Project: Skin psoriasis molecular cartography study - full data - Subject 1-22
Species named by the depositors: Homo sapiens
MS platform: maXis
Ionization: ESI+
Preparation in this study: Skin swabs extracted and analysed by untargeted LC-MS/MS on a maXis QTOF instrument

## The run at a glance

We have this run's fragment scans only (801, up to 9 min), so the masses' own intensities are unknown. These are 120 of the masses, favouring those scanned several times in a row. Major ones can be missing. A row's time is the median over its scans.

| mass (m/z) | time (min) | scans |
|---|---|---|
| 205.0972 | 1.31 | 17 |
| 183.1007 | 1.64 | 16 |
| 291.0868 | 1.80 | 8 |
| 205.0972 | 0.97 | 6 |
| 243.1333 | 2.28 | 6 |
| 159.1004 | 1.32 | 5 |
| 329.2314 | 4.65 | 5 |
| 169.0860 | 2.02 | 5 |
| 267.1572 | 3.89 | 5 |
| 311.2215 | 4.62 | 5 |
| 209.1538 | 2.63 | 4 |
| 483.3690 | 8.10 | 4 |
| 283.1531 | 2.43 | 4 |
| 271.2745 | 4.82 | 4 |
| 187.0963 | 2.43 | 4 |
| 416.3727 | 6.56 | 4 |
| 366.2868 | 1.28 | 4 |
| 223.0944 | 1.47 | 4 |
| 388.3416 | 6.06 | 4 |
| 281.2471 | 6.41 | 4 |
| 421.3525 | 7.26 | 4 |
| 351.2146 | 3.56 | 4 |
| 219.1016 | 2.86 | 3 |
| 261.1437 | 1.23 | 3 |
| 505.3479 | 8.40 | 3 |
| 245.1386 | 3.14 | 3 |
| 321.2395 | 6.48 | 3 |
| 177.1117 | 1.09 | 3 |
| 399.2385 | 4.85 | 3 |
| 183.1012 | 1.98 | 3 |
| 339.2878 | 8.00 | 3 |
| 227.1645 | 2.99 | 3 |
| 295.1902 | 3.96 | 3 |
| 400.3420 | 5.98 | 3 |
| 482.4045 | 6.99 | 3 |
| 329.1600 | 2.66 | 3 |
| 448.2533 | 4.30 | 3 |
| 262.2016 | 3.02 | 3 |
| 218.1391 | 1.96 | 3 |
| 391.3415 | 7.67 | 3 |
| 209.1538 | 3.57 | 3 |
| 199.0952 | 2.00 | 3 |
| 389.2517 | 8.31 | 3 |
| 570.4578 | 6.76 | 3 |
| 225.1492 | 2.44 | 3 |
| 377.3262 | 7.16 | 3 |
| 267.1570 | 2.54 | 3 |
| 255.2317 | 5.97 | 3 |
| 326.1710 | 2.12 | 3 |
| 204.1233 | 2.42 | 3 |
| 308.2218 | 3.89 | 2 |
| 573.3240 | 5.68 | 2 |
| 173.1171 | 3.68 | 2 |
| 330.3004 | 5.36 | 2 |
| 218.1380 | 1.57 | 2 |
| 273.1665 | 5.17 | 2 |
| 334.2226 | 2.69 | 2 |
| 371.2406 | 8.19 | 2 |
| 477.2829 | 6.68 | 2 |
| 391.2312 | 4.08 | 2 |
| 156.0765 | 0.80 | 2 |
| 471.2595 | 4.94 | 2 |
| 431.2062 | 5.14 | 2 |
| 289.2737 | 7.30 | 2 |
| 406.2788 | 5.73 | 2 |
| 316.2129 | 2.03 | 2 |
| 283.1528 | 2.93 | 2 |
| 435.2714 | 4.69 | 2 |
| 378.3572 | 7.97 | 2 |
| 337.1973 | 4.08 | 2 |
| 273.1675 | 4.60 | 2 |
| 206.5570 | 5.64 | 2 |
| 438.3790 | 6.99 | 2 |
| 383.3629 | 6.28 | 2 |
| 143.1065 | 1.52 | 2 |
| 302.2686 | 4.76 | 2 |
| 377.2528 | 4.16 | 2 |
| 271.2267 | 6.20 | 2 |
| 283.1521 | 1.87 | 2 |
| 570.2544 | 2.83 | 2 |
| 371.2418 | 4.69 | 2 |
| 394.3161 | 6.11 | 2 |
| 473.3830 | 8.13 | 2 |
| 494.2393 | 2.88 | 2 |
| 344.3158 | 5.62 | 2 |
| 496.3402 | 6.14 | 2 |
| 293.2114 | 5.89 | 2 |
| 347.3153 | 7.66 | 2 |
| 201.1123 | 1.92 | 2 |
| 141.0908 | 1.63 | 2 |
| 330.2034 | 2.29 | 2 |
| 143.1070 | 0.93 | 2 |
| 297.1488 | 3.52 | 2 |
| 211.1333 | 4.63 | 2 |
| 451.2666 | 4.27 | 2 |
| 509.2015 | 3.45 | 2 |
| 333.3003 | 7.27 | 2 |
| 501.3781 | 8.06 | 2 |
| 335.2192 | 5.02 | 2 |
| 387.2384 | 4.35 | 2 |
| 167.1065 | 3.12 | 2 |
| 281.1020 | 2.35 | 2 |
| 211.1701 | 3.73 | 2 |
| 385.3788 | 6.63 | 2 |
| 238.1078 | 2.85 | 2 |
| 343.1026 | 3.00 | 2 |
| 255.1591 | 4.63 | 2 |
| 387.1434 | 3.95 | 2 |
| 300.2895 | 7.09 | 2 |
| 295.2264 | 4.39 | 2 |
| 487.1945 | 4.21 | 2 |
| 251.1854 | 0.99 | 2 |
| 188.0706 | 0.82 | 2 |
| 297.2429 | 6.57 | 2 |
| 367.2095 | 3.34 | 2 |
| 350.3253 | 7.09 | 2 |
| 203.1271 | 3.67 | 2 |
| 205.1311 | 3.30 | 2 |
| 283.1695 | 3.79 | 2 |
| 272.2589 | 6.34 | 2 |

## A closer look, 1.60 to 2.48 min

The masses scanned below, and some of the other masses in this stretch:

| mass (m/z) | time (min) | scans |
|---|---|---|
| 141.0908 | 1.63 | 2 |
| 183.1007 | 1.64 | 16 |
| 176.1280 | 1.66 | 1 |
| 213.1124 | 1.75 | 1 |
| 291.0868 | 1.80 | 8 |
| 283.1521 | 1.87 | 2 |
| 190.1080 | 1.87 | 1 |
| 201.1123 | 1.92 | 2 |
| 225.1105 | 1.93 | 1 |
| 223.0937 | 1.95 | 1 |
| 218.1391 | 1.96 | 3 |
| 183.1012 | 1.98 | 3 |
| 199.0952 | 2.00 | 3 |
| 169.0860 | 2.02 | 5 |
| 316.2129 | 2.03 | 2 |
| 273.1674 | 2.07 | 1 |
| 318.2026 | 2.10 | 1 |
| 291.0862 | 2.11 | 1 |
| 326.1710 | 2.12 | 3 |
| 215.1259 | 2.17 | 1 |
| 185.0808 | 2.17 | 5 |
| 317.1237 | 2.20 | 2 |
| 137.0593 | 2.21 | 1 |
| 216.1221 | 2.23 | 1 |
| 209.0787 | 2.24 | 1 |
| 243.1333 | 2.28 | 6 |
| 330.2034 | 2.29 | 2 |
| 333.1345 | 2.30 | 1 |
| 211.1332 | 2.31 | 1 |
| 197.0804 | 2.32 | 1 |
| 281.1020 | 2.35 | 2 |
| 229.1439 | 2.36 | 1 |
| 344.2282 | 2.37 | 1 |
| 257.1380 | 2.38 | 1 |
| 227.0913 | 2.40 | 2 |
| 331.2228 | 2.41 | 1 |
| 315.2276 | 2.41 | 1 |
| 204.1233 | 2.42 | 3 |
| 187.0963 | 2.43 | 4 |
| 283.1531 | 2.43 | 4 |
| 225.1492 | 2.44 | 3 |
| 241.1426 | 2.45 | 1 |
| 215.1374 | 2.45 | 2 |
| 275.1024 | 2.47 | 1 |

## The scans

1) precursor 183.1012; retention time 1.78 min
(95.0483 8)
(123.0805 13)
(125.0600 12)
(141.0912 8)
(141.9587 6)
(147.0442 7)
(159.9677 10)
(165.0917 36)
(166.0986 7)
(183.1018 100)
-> C10H15O3+; most likely C10H14O3 as [M+H]+. No structure assigned. Estimated probability 0.77.
Chance of each structure for C10H14O3 [M+H]+: 2-(2-oxopropyl)-3-propan-2-yl-2H-furan-5-one, CC(=O)CC1OC(=O)C=C1C(C)C 0.10 | 3,4-dipropylfuran-2,5-dione, CCCC1=C(CCC)C(=O)OC1=O 0.04 | other 0.86
Peak formulas, by exact mass: 95.0483 = C6H7O+ | 123.0805 = C8H11O+ | 125.0600 = C7H9O2+ | 141.0912 = C8H13O2+ | 165.0917 = C10H13O2+ | 166.0986 = C10H14O2+• | 183.1018 = C10H15O3+ precursor

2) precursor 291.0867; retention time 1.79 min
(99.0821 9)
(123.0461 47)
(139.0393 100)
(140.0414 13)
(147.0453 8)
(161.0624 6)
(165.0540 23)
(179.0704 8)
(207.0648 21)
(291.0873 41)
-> C15H15O6+; most likely C15H14O6 as [M+H]+. No structure assigned. A better scan would help confirm this. Estimated probability 0.71.
Chance of each structure for C15H14O6 [M+H]+: 2-(2,3-dihydroxyphenyl)-3,4-dihydro-2H-chromene-3,5,7-triol, Oc1cc(O)c2c(c1)OC(c1cccc(O)c1O)C(O)C2 0.13 | epicatechin, Oc1cc(O)c2c(c1)OC(c1ccc(O)c(O)c1)C(O)C2 0.07 | 3`,4,4`,5,7-Pentahydroxyflavan, Oc1cc(O)c2c(c1)OC(c1ccc(O)c(O)c1)CC2O 0.03 | other 0.77
Peak formulas, by exact mass: 139.0393 = C7H7O3+ | 165.0540 = C9H9O3+ | 179.0704 = C10H11O3+ | 207.0648 = C11H11O4+ | 291.0873 = C15H15O6+ precursor

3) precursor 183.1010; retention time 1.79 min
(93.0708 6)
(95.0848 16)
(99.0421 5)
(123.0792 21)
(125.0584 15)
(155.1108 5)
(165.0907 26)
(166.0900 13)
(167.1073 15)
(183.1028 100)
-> Composition C10H15O3+; not identified further. A better scan would help confirm this.

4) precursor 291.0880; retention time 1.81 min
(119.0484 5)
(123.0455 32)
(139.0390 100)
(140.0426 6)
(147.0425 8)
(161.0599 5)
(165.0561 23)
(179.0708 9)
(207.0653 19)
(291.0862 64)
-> Composition C15H15O6+; not identified further. A better scan would help confirm this. Estimated probability 0.95.
Peak formulas, by exact mass: 119.0484 = C8H7O+ | 139.0390 = C7H7O3+ | 161.0599 = C10H9O2+ | 179.0708 = C10H11O3+ | 207.0653 = C11H11O4+ | 291.0862 = C15H15O6+ precursor

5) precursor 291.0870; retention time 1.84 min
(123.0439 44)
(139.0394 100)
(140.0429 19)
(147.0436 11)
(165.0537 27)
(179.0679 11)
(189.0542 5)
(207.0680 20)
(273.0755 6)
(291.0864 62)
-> [M+H]+ of C15H14O6, probably epicatechin, Oc1cc(O)c2c(c1)OC(c1ccc(O)c(O)c1)C(O)C2. Estimated probability 0.81. Likely class: Flavonoids.
Chance of each structure for C15H14O6 [M+H]+: epicatechin, Oc1cc(O)c2c(c1)OC(c1ccc(O)c(O)c1)C(O)C2 0.81 | other 0.19
Peak formulas, by exact mass: 123.0439 = C7H7O2+ | 139.0394 = C7H7O3+ | 147.0436 = C9H7O2+ | 165.0537 = C9H9O3+ | 189.0542 = C11H9O3+ | 273.0755 = C15H13O5+ | 291.0864 = C15H15O6+ precursor

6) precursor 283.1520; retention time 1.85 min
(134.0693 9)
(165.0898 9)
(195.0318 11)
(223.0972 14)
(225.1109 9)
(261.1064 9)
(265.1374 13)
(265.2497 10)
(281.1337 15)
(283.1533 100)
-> Ion formula probably C15H23O5+. A better scan would help confirm this.

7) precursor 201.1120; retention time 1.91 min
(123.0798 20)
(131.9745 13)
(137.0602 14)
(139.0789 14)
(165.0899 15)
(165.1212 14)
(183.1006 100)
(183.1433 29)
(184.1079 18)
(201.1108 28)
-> C10H17O4+; most likely C10H16O4 as [M+H]+. No structure assigned. Estimated probability 0.72.
Chance of each structure for C10H16O4 [M+H]+: CCCCC1OC(O)C2CC(=O)OC12 0.10 | other 0.90
Peak formulas, by exact mass: 123.0798 = C8H11O+ | 137.0602 = C8H9O2+ | 165.0899 = C10H13O2+ | 183.1006 = C10H15O3+ | 201.1108 = C10H17O4+ precursor

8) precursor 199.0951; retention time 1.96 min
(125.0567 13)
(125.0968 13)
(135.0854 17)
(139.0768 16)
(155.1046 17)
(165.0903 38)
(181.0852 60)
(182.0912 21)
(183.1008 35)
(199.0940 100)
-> Losses from the precursor: H2O to 181.0852, CO2 to 155.1046.

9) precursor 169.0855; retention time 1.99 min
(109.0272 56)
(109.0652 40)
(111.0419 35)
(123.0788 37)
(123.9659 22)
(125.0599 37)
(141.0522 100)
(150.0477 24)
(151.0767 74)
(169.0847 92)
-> Composition C9H13O3+; not identified further. A better scan would help confirm this.

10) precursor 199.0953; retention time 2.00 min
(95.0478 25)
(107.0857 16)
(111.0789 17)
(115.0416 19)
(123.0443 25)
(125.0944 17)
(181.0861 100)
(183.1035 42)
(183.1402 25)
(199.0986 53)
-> Losses from the precursor: H2O to 181.0861, C2H2O3 to 125.0944. By mass alone: 107.0857 C8H11+.

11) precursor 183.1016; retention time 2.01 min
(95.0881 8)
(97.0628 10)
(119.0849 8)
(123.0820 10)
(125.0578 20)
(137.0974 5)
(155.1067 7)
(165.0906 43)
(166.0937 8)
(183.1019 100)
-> C10H15O3+; most likely C10H14O3 as [M+H]+. No structure assigned. A better scan would help confirm this. Estimated probability 0.84.
Peak formulas, by exact mass: 119.0849 = C9H11+ | 155.1067 = C9H15O2+ | 165.0906 = C10H13O2+ | 183.1019 = C10H15O3+ precursor

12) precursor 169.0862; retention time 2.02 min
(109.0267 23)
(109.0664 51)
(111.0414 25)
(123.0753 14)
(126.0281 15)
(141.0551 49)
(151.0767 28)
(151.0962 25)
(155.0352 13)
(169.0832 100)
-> Losses from the precursor: H2O to 151.0767, C2H4 to 141.0551.

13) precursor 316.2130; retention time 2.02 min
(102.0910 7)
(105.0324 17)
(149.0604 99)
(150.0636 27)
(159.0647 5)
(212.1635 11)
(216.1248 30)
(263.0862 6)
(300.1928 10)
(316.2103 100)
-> Tentatively COC(=O)CCC(=O)OCCN1C(C)(C)CC(O)CC1(C)C or a related isomer (C16H29NO5, [M+H]+). A better scan would help confirm this. Estimated probability 0.51.
Chance of each structure for C16H29NO5 [M+H]+: COC(=O)CCC(=O)OCCN1C(C)(C)CC(O)CC1(C)C 0.33 | C=C(CC(=O)OC)OOCCN1C(C)(C)CC(O)CC1(C)C 0.06 | COC(=O)CCC(=O)OCCN1C(C)(C)CCC(O)C1(C)C 0.04 | other 0.57
Peak formulas, by exact mass: 102.0910 = C5H12NO+ | 105.0324 = C7H5O+ | 149.0604 = C9H9O2+ | 159.0647 = C7H11O4+ | 212.1635 = C12H22NO2+ | 316.2103 = C16H30NO5+ precursor

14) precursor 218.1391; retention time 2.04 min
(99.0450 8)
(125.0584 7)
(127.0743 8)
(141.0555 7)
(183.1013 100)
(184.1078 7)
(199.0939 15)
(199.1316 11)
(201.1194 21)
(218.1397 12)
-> Appears at about the same time as scan 7, and the two masses fit one molecule, C10H16O4, as [M+H]+ there and [M+NH4]+ here. That would make the ion C10H20NO4+.
Peak formulas, by exact mass: 99.0450 = C5H7O2+ | 127.0743 = C7H11O2+ | 141.0555 = C7H9O3+ | 183.1013 = C10H15O3+ | 218.1397 = C10H20NO4+ precursor

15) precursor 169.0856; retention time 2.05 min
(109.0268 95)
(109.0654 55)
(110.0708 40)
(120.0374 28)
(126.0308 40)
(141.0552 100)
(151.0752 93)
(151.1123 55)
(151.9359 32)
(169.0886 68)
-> C9H13O3+; most likely C9H12O3 as [M+H]+. No structure assigned.

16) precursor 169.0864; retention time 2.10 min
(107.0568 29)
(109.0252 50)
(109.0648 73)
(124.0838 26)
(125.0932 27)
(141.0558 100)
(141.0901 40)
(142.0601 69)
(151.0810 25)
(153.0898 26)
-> C9H13O3+; most likely C9H12O3 as [M+H]+. No structure assigned.

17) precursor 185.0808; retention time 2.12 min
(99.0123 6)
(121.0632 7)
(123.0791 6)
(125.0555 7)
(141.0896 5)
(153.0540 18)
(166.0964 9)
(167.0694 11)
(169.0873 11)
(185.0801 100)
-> Composition C9H13O4+; not identified further. A better scan would help confirm this.

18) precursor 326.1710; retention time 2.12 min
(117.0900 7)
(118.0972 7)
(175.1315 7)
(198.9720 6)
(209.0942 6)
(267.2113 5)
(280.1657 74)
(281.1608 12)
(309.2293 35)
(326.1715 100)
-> C15H24N3O5+; most likely C15H23N3O5 as [M+H]+. No structure assigned. Estimated probability 0.76. Likely class: Carboxylic acids and derivatives. A better scan would help confirm this.
Chance of each structure for C15H23N3O5 [M+H]+: O=C(O)CCCCCCCC(=O)NC(Cc1cnc[nH]1)C(=O)O (in silico) 0.14 | other 0.86
Peak formulas, by exact mass: 117.0900 = C6H13O2+ | 118.0972 = C4H12N3O+ | 280.1657 = C14H22N3O3+ | 326.1715 = C15H24N3O5+ precursor

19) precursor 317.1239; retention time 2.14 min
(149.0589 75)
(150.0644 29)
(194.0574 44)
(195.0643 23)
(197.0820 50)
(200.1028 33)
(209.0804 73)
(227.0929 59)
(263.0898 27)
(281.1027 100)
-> C14H21O8+; most likely C14H20O8 as [M+H]+. No structure assigned. Estimated probability 0.85.
Peak formulas, by exact mass: 149.0589 = C9H9O2+ | 194.0574 = C10H10O4+• | 195.0643 = C10H11O4+ | 197.0820 = C10H13O4+ | 209.0804 = C11H13O4+ | 227.0929 = C11H15O5+ | 263.0898 = C14H15O5+ | 281.1027 = C14H17O6+

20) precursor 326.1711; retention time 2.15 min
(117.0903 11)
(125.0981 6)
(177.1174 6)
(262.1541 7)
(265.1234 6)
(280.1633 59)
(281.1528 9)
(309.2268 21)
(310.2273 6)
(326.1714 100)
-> C15H24N3O5+; most likely C15H23N3O5 as [M+H]+. No structure assigned. Estimated probability 0.75. Likely class: Carboxylic acids and derivatives. A better scan would help confirm this.
Chance of each structure for C15H23N3O5 [M+H]+: O=C(O)CCCCCCCC(=O)NC(Cc1cnc[nH]1)C(=O)O (in silico) 0.14 | other 0.86
Peak formulas, by exact mass: 117.0903 = C6H13O2+ | 262.1541 = C14H20N3O2+ | 280.1633 = C14H22N3O3+ | 326.1714 = C15H24N3O5+ precursor

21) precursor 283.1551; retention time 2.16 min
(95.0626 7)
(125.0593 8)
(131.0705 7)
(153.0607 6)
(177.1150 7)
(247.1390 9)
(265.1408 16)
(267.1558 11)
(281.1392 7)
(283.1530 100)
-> Ion formula probably C15H23O5+. A better scan would help confirm this.

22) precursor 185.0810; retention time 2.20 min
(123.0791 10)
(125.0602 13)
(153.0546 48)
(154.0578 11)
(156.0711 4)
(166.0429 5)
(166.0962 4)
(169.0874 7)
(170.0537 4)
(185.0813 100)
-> C9H13O4+; most likely C9H12O4 as [M+H]+. No structure assigned. A better scan would help confirm this. Estimated probability 0.88.
Chance of each structure for C9H12O4 [M+H]+: 3,4,5-Trimethoxyphenol, COc1cc(O)cc(OC)c1OC 0.32 | 2,4,5-trimethoxyphenol, COc1cc(OC)c(OC)cc1O 0.05 | nigrosporione A, COC1=CC(=O)C2(C)COC(O)C12 0.05 | 2,3,5-trimethoxyphenol, COc1cc(O)c(OC)c(OC)c1 0.04 | other 0.54
Peak formulas, by exact mass: 125.0602 = C7H9O2+ | 153.0546 = C8H9O3+ | 185.0813 = C9H13O4+ precursor

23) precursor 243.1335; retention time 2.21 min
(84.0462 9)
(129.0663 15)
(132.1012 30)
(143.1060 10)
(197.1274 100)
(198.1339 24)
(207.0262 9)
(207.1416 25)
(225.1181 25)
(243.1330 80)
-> C11H19N2O4+; most likely C11H18N2O4 as [M+H]+. No structure assigned. Estimated probability 0.95. Likely class: Carboxylic acids and derivatives.
Chance of each structure for C11H18N2O4 [M+H]+: Pyroglutamylleucine, CC(C)CC(NC(=O)C1CCC(=O)N1)C(=O)O 0.38 | PyroglutamylIsoleucine, CCC(C)C(NC(=O)C1CCC(=O)N1)C(=O)O 0.15 | 2-[(5-oxopyrrolidine-2-carbonyl)amino]hexanoic acid, CCCCC(NC(=O)C1CCC(=O)N1)C(=O)O 0.04 | other 0.43
Peak formulas, by exact mass: 129.0663 = C5H9N2O2+ | 132.1012 = C6H14NO2+ | 143.1060 = C8H15O2+ | 197.1274 = C10H17N2O2+ | 243.1330 = C11H19N2O4+ precursor

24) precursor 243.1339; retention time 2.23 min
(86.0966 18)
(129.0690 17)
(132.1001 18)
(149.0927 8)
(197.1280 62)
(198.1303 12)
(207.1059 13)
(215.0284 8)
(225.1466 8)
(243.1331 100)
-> C11H19N2O4+; most likely C11H18N2O4 as [M+H]+. No structure assigned. Estimated probability 0.84. Likely class: Carboxylic acids and derivatives.
Chance of each structure for C11H18N2O4 [M+H]+: Pyroglutamylleucine, CC(C)CC(NC(=O)C1CCC(=O)N1)C(=O)O 0.38 | PyroglutamylIsoleucine, CCC(C)C(NC(=O)C1CCC(=O)N1)C(=O)O 0.15 | 2-[(5-oxopyrrolidine-2-carbonyl)amino]hexanoic acid, CCCCC(NC(=O)C1CCC(=O)N1)C(=O)O 0.05 | other 0.42
Peak formulas, by exact mass: 86.0966 = C5H12N+ | 129.0690 = C10H9+ | 149.0927 = C5H13N2O3+ | 197.1280 = C10H17N2O2+ | 243.1331 = C11H19N2O4+ precursor

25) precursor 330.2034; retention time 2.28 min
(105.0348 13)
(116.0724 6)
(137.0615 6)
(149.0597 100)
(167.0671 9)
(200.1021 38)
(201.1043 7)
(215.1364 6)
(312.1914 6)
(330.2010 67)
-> Ion formula probably C18H29NNaO3+. Estimated probability 0.69.
Chance of each structure for C18H29NO3 [M+Na]+: Dihydrocapsaicin, COc1cc(CNC(=O)CCCCCCC(C)C)ccc1O 0.07 | n-vanillyldecanamide, CCCCCCCCCC(=O)NCc1ccc(O)c(OC)c1 0.04 | other 0.89
Peak formulas, by exact mass: 149.0597 = C9H9O2+ | 167.0671 = C7H12NaO3+ | 312.1914 = C18H27NNaO2+ | 330.2010 = C18H29NNaO3+ precursor

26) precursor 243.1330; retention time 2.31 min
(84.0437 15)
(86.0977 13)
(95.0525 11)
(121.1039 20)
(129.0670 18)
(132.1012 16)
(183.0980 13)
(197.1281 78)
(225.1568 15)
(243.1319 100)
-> C11H19N2O4+; most likely C11H18N2O4 as [M+H]+. No structure assigned. Estimated probability 0.83. Likely class: Carboxylic acids and derivatives.
Chance of each structure for C11H18N2O4 [M+H]+: Pyroglutamylleucine, CC(C)CC(NC(=O)C1CCC(=O)N1)C(=O)O 0.38 | PyroglutamylIsoleucine, CCC(C)C(NC(=O)C1CCC(=O)N1)C(=O)O 0.21 | 2-[(5-oxopyrrolidine-2-carbonyl)amino]hexanoic acid, CCCCC(NC(=O)C1CCC(=O)N1)C(=O)O 0.08 | other 0.33
Peak formulas, by exact mass: 84.0437 = C4H6NO+ | 129.0670 = C5H9N2O2+ | 132.1012 = C6H14NO2+ | 197.1281 = C10H17N2O2+ | 243.1319 = C11H19N2O4+ precursor

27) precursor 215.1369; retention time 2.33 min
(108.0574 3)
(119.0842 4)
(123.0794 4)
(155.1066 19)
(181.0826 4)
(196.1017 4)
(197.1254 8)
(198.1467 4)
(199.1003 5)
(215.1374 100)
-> Losses from the precursor: H2O to 197.1254.

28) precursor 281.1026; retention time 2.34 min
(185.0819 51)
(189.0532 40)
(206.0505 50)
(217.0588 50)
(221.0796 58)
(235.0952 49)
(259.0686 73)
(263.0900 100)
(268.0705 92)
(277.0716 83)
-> Composition C14H17O6+; not identified further. A better scan would help confirm this.

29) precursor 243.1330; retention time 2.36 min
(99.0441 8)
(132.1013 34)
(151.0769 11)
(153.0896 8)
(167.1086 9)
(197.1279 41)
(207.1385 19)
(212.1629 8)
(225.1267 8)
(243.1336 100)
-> Ion formula probably C11H19N2O4+.

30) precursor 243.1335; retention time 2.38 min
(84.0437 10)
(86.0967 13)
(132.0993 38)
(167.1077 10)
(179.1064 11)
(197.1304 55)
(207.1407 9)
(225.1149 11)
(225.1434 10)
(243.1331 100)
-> C11H19N2O4+; most likely C11H18N2O4 as [M+H]+. No structure assigned.

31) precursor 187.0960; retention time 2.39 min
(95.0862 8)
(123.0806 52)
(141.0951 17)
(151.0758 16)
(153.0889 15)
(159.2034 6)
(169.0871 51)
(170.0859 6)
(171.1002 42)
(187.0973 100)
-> C9H15O4+; most likely C9H14O4 as [M+H]+. No structure assigned. A better scan would help confirm this. Estimated probability 0.85.
Peak formulas, by exact mass: 95.0862 = C7H11+ | 123.0806 = C8H11O+ | 151.0758 = C9H11O2+ | 169.0871 = C9H13O3+ | 187.0973 = C9H15O4+ precursor

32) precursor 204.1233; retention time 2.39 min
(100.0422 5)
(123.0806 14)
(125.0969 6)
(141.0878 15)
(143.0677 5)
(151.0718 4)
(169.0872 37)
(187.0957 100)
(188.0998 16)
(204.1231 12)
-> Appears at about the same time as scan 31, and together they fit one molecule, C9H14O4, as [M+H]+ there and [M+NH4]+ here. So this ion is probably C9H18NO4+.
Peak formulas, by exact mass: 123.0806 = C8H11O+ | 125.0969 = C8H13O+ | 169.0872 = C9H13O3+ | 187.0957 = C9H15O4+ | 204.1231 = C9H18NO4+ precursor

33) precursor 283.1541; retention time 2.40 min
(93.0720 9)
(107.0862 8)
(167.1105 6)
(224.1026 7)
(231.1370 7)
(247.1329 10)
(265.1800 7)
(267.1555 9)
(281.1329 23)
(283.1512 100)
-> Losses from the precursor: 2 H2O to 247.1329. By mass alone: 107.0862 C8H11+.

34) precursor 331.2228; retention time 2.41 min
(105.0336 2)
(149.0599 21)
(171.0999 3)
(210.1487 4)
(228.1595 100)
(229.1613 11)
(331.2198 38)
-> Formula candidates: C16H31N2O5+, score 0.57. Top candidate: [M+H]+ of C16H30N2O5. If C16H31N2O5+: fragments: 228.1595 C12H22NO3+, 210.1487 C12H20NO2+, 149.0599 C9H9O2+.

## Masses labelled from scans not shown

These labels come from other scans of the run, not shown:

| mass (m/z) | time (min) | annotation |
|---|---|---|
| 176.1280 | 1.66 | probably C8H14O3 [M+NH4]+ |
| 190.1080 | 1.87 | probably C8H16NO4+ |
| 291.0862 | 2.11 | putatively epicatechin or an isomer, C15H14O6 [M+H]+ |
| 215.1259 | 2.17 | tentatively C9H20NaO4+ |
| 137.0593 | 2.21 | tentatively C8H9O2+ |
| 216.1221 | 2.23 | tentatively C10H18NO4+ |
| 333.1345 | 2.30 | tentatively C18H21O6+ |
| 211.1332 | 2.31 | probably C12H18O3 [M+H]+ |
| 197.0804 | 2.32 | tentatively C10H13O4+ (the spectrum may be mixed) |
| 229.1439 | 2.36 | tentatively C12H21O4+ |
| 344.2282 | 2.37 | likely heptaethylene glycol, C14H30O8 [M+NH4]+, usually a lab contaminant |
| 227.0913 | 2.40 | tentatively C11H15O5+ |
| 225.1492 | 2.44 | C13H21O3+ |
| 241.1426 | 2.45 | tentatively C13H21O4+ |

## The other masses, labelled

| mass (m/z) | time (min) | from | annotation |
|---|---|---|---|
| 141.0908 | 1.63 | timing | probably [M+H-H2O]+ of the molecule that gives 176.1280 (C8H14O3) |
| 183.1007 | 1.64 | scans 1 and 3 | probably C10H14O3 [M+H]+ |
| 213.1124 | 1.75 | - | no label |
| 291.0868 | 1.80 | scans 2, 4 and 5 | likely epicatechin, C15H14O6 [M+H]+ |
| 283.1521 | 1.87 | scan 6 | tentatively C15H23O5+ |
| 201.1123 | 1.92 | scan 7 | probably C10H16O4 [M+H]+ |
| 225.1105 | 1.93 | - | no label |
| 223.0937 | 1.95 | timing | probably [M+Na]+ of the molecule that gives 201.1123 (C10H16O4) |
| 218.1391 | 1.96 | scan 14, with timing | probably [M+NH4]+ of the molecule that gives 201.1123 (C10H16O4) |
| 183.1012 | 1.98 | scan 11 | probably C10H14O3 [M+H]+ |
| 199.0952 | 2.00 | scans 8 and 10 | no label |
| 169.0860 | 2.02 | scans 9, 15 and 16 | probably C9H12O3 [M+H]+ |
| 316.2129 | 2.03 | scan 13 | tentatively COC(=O)CCC(=O)OCCN1C(C)(C)CC(O)CC1(C)C or an isomer, C16H29NO5 [M+H]+, usually a lab contaminant |
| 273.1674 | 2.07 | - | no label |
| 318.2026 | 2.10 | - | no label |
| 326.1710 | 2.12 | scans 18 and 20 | probably C15H23N3O5 [M+H]+ |
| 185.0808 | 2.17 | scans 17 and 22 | probably C9H12O4 [M+H]+ |
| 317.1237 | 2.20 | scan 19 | probably C14H20O8 [M+H]+ |
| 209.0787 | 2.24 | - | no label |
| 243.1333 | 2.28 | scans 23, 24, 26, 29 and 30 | probably C11H18N2O4 [M+H]+ |
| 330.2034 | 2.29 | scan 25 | tentatively C18H29NNaO3+ |
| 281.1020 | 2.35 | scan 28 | probably C14H17O6+ |
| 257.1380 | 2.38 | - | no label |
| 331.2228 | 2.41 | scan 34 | no label |
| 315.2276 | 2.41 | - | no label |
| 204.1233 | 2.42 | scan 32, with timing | probably [M+NH4]+ of the molecule that gives 187.0963 (C9H14O4) |
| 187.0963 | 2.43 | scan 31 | probably C9H14O4 [M+H]+ |
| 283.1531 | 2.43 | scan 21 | tentatively C15H23O5+ |
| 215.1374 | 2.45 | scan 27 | no label |
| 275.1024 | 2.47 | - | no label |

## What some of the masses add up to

- At 1.66 min, 2 masses probably come from one molecule, C8H14O3: 176.1280 [M+NH4]+ and 141.0908 [M+H-H2O]+.
- At 1.92 min, 3 masses probably come from one molecule, C10H16O4: 201.1123 [M+H]+, 223.0937 [M+Na]+ and 218.1391 [M+NH4]+.
- At 2.43 min, 2 masses probably come from one molecule, C9H14O4: 187.0963 [M+H]+ and 204.1233 [M+NH4]+.